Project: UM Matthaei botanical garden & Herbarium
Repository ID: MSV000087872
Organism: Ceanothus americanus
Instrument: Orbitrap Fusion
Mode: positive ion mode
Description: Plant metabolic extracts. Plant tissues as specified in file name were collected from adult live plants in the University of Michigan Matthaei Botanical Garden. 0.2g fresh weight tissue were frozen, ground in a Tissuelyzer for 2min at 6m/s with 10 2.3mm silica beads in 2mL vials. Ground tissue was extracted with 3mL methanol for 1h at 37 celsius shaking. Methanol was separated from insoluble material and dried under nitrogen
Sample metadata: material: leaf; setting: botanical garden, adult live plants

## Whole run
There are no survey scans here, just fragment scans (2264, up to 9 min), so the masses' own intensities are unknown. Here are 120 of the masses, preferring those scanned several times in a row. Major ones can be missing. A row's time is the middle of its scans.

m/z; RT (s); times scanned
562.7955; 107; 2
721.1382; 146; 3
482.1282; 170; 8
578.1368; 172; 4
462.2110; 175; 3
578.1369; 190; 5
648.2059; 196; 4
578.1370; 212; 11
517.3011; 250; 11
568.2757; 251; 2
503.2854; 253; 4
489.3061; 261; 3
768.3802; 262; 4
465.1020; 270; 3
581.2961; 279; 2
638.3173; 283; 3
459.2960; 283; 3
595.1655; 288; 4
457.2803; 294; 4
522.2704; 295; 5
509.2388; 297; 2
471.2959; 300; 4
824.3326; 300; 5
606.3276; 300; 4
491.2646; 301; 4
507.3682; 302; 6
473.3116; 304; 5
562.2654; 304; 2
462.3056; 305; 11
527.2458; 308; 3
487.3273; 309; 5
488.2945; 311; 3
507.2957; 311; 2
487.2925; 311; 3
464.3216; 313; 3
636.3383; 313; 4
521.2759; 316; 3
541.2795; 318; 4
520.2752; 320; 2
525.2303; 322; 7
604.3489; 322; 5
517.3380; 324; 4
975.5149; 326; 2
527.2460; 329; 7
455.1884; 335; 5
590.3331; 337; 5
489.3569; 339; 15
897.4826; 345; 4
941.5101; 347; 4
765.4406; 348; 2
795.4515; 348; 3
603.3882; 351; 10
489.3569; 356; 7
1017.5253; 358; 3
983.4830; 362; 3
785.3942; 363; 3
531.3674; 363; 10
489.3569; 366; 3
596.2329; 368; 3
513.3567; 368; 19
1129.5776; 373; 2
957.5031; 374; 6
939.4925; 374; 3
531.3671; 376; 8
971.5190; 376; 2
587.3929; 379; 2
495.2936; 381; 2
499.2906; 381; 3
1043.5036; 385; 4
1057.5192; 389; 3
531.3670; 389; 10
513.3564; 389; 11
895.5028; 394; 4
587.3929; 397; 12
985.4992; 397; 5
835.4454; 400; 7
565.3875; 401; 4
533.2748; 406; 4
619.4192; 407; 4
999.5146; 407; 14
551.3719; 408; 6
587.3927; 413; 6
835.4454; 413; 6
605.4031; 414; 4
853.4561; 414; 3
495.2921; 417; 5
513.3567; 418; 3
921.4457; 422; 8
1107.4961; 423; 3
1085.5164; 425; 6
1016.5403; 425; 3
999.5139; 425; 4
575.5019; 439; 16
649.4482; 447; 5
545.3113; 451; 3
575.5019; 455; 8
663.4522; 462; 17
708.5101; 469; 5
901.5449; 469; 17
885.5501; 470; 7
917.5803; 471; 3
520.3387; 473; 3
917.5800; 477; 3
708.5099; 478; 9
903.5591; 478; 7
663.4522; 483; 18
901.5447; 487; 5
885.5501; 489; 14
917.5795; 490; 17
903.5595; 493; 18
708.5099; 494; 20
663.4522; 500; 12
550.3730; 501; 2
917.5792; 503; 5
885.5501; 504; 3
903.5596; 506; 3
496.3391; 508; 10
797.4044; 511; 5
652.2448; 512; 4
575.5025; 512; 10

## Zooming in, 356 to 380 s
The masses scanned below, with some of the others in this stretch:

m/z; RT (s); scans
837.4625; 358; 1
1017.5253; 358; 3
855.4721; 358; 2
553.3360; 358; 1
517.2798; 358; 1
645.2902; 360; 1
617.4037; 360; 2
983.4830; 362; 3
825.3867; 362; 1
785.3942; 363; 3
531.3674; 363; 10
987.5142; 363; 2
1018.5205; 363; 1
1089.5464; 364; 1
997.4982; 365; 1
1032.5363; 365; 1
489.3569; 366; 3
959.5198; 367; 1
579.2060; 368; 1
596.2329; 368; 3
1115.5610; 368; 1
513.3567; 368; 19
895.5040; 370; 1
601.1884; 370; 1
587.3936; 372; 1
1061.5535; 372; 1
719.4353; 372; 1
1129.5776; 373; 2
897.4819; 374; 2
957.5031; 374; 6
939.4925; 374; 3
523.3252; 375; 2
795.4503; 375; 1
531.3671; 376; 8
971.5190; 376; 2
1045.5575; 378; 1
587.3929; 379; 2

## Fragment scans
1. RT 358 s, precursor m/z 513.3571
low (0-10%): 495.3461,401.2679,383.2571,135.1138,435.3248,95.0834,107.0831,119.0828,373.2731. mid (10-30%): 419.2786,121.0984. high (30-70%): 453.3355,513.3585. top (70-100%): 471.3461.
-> Neutral losses: C2H2O to 471.3461, C2H4O2 to 453.3355. Peaks explained: 495.3461 C32H47O4+, 471.3461 C30H47O4+, 453.3355 C30H45O3+, 419.2786 C25H39O5+, 401.2679 C25H37O4+, 383.2571 C25H35O3+. Best ion formula, uncertain: C32H49O5+.

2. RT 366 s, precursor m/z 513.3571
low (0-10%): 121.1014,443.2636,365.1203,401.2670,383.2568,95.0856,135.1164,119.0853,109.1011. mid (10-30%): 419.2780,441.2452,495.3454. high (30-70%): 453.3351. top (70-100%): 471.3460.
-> Peaks explained: 495.3454 C32H47O4+, 471.3460 C30H47O4+, 453.3351 C30H45O3+, 419.2780 C25H39O5+. Best ion formula, uncertain: C32H49O5+.

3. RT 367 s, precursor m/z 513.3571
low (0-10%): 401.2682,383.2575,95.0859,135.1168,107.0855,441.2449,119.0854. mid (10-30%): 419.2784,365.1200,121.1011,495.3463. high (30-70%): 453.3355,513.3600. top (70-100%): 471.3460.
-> Fragments: 471.3460 C30H47O4+, 453.3355 C30H45O3+, 419.2784 C25H39O5+, 121.1011 C9H13+. Best ion formula, uncertain: C32H49O5+.

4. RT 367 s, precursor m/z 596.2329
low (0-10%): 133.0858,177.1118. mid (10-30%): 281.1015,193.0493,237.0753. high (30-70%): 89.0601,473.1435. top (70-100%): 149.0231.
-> Assigned product ions: 281.1015 C14H17O6+, 149.0231 C8H5O3+, 89.0601 C4H9O2+. Ion C28H38NO13+, likely [M+NH4]+ of C28H34O13; structure open.
Structure candidates for C28H34O13 [M+NH4]+, most likely first: O=C(OCCOCCO)c1ccccc1C(=O)OCCOCCOC(=O)c1ccccc1C(=O)OCCOCCO 0.27; other 0.73

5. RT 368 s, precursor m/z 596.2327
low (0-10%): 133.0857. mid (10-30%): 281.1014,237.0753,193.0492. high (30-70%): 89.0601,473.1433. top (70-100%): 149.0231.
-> Assigned ions: 281.1014 C14H17O6+, 149.0231 C8H5O3+, 89.0601 C4H9O2+. Ion C28H38NO13+, likely [M+NH4]+ of C28H34O13; structure open.
Structure candidates for C28H34O13 [M+NH4]+, most likely first: O=C(OCCOCCO)c1ccccc1C(=O)OCCOCCOC(=O)c1ccccc1C(=O)OCCOCCO 0.27; other 0.73

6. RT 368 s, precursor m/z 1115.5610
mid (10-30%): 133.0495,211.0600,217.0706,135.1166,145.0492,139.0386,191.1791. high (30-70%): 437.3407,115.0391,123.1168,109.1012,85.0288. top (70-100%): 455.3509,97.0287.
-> Assigned product ions: 455.3509 C30H47O3+, 437.3407 C30H45O2+, 97.0287 C5H5O2+. Best ion formula, uncertain: C55H87O23+. Class: Prenol lipids.

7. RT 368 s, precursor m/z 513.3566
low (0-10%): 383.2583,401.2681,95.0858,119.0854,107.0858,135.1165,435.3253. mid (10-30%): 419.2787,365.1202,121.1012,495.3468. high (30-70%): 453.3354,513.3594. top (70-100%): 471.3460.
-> Fragment formulas: 495.3468 C32H47O4+, 471.3460 C30H47O4+, 453.3354 C30H45O3+, 419.2787 C25H39O5+, 383.2583 C25H35O3+, 121.1012 C9H13+. Best ion formula, uncertain: C32H49O5+.

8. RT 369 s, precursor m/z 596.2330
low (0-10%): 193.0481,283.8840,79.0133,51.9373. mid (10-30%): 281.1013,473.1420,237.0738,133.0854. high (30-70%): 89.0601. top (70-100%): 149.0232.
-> Ion C28H38NO13+, likely [M+NH4]+ of C28H34O13; structure open.
Structure candidates for C28H34O13 [M+NH4]+, most likely first: O=C(OCCOCCO)c1ccccc1C(=O)OCCOCCOC(=O)c1ccccc1C(=O)OCCOCCO 0.27; other 0.73

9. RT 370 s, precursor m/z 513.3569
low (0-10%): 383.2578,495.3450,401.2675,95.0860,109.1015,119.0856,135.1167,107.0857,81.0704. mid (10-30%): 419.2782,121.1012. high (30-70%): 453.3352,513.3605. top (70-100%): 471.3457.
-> Peaks explained: 471.3457 C30H47O4+, 453.3352 C30H45O3+. Best ion formula, uncertain: C32H49O5+.

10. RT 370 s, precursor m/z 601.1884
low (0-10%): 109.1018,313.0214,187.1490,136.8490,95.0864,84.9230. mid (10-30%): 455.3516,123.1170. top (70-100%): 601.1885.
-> Elutes with scan 4, and together they fit one molecule, C28H34O13, as [M+NH4]+ there and [M+Na]+ here. That would make the ion C28H34NaO13+.

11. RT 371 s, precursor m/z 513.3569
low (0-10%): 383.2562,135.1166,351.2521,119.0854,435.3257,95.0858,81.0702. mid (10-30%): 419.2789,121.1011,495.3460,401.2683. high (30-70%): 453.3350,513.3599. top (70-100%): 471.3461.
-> Fragments: 471.3461 C30H47O4+, 453.3350 C30H45O3+. Best ion formula, uncertain: C32H49O5+.

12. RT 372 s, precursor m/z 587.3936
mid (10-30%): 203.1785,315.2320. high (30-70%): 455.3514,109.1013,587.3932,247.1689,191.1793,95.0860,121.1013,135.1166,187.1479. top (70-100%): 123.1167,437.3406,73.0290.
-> Peaks explained: 437.3406 C30H45O2+, 123.1167 C9H15+. Ion formula C35H55O7+; adduct and structure open.
Structure candidates for C35H54O7 [M+H]+, most likely first: 18-Dehydroursolic acid 3-arabinoside, CC1=C2C3=CCC4C5(C)CCC(OC6OCC(O)C(O)C6O)C(C)(C)C5CCC4(C)C3(C)CCC2(C(=O)O)CCC1C 0.07; CC1C2C3=CCC4C5(C)CCC(OC6OCC(O)C(O)C6O)C(C)(C)C5CCC4(C)C3(C)CCC23CCC1(C)OC3=O 0.04; other 0.89

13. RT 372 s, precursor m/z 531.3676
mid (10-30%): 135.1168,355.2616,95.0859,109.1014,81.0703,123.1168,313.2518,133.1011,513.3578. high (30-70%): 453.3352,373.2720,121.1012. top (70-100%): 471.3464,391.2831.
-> Ion formula C32H51O6+; adduct and structure open.

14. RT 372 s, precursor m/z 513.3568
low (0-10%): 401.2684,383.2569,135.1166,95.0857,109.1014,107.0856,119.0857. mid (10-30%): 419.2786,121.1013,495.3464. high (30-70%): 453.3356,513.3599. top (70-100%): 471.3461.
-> Fragments: 471.3461 C30H47O4+, 453.3356 C30H45O3+. Best ion formula, uncertain: C32H49O5+.

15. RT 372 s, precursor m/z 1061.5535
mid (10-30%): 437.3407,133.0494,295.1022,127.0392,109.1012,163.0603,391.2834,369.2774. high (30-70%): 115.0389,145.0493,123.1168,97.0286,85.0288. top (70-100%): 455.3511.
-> Assigned product ions: 455.3511 C30H47O3+, 145.0493 C6H9O4+, 123.1168 C9H15+, 115.0389 C5H7O3+, 97.0286 C5H5O2+, 85.0288 C4H5O2+. Ion formula C52H85O22+; adduct and structure open. Class: Prenol lipids.

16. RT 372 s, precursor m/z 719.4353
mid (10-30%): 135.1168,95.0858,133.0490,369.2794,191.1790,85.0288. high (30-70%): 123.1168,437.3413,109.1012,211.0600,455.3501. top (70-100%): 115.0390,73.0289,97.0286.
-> Assigned ions: 115.0390 C5H7O3+, 97.0286 C5H5O2+, 73.0289 C3H5O2+. Ion C40H63O11+, likely [M+H]+ of C40H62O11; structure open.

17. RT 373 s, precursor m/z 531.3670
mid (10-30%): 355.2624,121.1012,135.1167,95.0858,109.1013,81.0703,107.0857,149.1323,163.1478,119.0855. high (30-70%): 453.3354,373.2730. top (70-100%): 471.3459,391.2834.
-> Assigned ions: 471.3459 C30H47O4+, 453.3354 C30H45O3+, 391.2834 C24H39O4+, 373.2730 C24H37O3+, 355.2624 C24H35O2+, 121.1012 C9H13+. Ion formula C32H51O6+; adduct and structure open.

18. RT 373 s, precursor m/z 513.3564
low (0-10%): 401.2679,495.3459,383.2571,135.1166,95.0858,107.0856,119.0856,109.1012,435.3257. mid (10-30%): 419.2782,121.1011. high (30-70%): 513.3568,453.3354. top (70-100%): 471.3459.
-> Best ion formula, uncertain: C32H49O5+.

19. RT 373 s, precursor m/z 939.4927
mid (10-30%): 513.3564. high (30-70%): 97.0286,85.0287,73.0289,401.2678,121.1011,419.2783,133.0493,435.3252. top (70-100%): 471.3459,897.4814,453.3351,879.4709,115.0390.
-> Assigned ions: 897.4814 C46H73O17+, 471.3459 C30H47O4+, 453.3351 C30H45O3+. Ion formula C48H75O18+; adduct and structure open.

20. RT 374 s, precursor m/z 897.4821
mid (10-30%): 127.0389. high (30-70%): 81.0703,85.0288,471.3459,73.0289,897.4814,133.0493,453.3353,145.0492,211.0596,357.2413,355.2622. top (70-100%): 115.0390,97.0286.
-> Assigned ions: 115.0390 C5H7O3+, 97.0286 C5H5O2+. Ion formula C46H73O17+; adduct and structure open.

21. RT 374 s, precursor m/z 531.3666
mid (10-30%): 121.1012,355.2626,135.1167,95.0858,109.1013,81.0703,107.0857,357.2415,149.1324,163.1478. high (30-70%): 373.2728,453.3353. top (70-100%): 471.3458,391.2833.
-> Assigned ions: 471.3458 C30H47O4+, 453.3353 C30H45O3+, 391.2833 C24H39O4+, 373.2728 C24H37O3+. Ion formula C32H51O6+; adduct and structure open.

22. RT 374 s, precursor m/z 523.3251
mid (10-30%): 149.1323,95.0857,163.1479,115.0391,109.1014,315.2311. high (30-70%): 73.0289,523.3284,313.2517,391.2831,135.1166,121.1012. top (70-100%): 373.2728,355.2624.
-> Neutral losses: C5H8O4 to 391.2831. Peaks explained: 373.2728 C24H37O3+, 355.2624 C24H35O2+. Best ion formula, uncertain: C29H47O8+.

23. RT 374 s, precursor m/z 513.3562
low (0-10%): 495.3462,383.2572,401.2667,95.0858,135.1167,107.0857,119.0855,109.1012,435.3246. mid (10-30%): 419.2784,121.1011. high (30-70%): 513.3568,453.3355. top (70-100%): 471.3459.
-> Fragment formulas: 471.3459 C30H47O4+, 453.3355 C30H45O3+. Best ion formula, uncertain: C32H49O5+.

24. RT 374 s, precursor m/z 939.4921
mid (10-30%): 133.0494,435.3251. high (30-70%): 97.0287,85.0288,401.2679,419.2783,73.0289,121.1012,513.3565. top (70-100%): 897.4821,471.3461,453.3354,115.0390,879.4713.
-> Assigned ions: 897.4821 C46H73O17+, 471.3461 C30H47O4+, 453.3354 C30H45O3+, 115.0390 C5H7O3+. Ion formula C48H75O18+; adduct and structure open.

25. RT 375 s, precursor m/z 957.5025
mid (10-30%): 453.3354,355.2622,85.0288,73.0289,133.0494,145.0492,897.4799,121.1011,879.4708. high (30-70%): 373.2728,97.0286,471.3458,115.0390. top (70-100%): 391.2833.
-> Neutral losses: C2H4O2 to 897.4799. Assigned product ions: 391.2833 C24H39O4+, 373.2728 C24H37O3+, 97.0286 C5H5O2+. Ion C48H77O19+, likely [M+H]+ of C48H76O19; structure open.

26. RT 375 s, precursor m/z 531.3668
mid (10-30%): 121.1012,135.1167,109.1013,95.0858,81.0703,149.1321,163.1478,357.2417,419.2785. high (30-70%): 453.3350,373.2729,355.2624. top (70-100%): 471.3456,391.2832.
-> Assigned ions: 471.3456 C30H47O4+, 453.3350 C30H45O3+, 391.2832 C24H39O4+, 373.2729 C24H37O3+. Ion formula C32H51O6+; adduct and structure open.

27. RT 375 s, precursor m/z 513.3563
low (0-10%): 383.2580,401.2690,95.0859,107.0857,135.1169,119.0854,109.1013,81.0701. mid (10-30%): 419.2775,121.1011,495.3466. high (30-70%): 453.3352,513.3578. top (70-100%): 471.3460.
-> Fragments: 471.3460 C30H47O4+, 453.3352 C30H45O3+. Best ion formula, uncertain: C32H49O5+.

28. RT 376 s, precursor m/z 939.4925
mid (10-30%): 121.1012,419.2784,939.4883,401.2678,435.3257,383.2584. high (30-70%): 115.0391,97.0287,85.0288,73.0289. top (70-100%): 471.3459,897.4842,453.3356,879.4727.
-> Appears at about the same time as scan 25, and the two masses fit one molecule, C48H76O19, as [M+H]+ there and [M+H-H2O]+ here. That would make the ion C48H75O18+.

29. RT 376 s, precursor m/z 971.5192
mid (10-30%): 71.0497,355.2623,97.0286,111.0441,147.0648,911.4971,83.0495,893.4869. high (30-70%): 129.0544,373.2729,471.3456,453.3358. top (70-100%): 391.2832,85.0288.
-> Fragment formulas: 471.3456 C30H47O4+, 453.3358 C30H45O3+, 391.2832 C24H39O4+, 373.2729 C24H37O3+, 129.0544 C6H9O3+, 85.0288 C4H5O2+. Ion C49H79O19+, likely [M+H]+ of C49H78O19; structure open. Class: Prenol lipids.

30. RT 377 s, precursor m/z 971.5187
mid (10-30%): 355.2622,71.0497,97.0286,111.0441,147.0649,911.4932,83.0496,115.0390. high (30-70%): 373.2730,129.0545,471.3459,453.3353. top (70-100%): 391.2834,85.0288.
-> Peaks explained: 391.2834 C24H39O4+, 373.2730 C24H37O3+, 129.0545 C6H9O3+, 85.0288 C4H5O2+. Ion C49H79O19+, likely [M+H]+ of C49H78O19; structure open. Class: Prenol lipids.

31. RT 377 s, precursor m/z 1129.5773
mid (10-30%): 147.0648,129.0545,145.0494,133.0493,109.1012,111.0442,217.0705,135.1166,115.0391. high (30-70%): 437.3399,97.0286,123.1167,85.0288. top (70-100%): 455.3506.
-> Assigned ions: 455.3506 C30H47O3+, 437.3399 C30H45O2+, 123.1167 C9H15+, 97.0286 C5H5O2+. Best ion formula, uncertain: C56H89O23+. Class: Prenol lipids.

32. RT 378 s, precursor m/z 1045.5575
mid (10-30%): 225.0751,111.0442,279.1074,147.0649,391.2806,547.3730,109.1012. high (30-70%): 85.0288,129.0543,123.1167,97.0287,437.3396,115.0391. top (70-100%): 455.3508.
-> Fragment formulas: 455.3508 C30H47O3+, 437.3396 C30H45O2+, 129.0543 C6H9O3+, 123.1167 C9H15+, 97.0287 C5H5O2+, 85.0288 C4H5O2+. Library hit: Jujuboside B; C52H84O21; [M+H]+; CC(C)=CC1CC(C)(O)C2C3CCC4C5(C)CCC(OC6OCC(O)C(OC7OC(CO)C(O)C(O)C7OC7OCC(O)C(O)C7O)C6OC6OC(C)C(O)C(O)C6O)C(C)(C)C5CCC4(C)C34COC2(C4)O1. Regioisomers cannot be ruled out by MS2. (Prenol lipids)

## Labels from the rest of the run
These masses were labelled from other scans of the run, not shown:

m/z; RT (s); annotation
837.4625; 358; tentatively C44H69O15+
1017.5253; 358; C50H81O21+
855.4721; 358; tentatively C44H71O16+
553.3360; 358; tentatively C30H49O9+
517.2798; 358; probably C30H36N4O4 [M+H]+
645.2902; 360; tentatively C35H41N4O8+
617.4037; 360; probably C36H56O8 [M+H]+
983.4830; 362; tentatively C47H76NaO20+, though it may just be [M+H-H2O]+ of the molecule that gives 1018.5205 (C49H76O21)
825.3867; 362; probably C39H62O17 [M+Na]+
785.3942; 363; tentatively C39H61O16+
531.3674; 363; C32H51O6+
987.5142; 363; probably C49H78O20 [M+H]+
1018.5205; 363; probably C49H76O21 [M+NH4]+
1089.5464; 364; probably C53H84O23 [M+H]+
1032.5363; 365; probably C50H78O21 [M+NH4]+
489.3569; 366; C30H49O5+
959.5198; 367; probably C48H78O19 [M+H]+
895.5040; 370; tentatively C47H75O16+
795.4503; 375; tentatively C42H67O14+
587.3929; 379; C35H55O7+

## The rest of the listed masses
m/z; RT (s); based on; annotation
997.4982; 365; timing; probably [M+H-H2O]+ of the molecule that gives 1032.5363 (C50H78O21)
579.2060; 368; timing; probably [M+H]+ of the molecule that gives 596.2329 (C28H34O13)
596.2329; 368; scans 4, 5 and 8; probably C28H34O13 [M+NH4]+
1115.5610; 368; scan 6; tentatively C55H87O23+
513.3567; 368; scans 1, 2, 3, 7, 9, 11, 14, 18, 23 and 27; tentatively C32H49O5+
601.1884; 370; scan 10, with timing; probably [M+Na]+ of the molecule that gives 596.2329 (C28H34O13)
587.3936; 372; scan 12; C35H55O7+
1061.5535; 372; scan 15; C52H85O22+
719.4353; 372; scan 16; probably C40H62O11 [M+H]+
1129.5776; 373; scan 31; tentatively C56H89O23+
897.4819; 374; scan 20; C46H73O17+
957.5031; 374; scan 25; probably C48H76O19 [M+H]+
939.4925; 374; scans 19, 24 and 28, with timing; probably [M+H-H2O]+ of the molecule that gives 957.5031 (C48H76O19)
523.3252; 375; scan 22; tentatively C29H47O8+
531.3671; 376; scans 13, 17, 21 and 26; C32H51O6+
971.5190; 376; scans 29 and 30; probably C49H78O19 [M+H]+
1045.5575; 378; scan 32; putatively Jujuboside B or an isomer, C52H84O21 [M+H]+

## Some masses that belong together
- At 365 s, 2 masses probably come from one molecule, C50H78O21: 1032.5363 [M+NH4]+ and 997.4982 [M+H-H2O]+.
- At 368 s, 3 masses probably come from one molecule, C28H34O13: 596.2329 [M+NH4]+, 579.2060 [M+H]+ and 601.1884 [M+Na]+.
- At 374 s, 2 masses probably come from one molecule, C48H76O19: 957.5031 [M+H]+ and 939.4925 [M+H-H2O]+.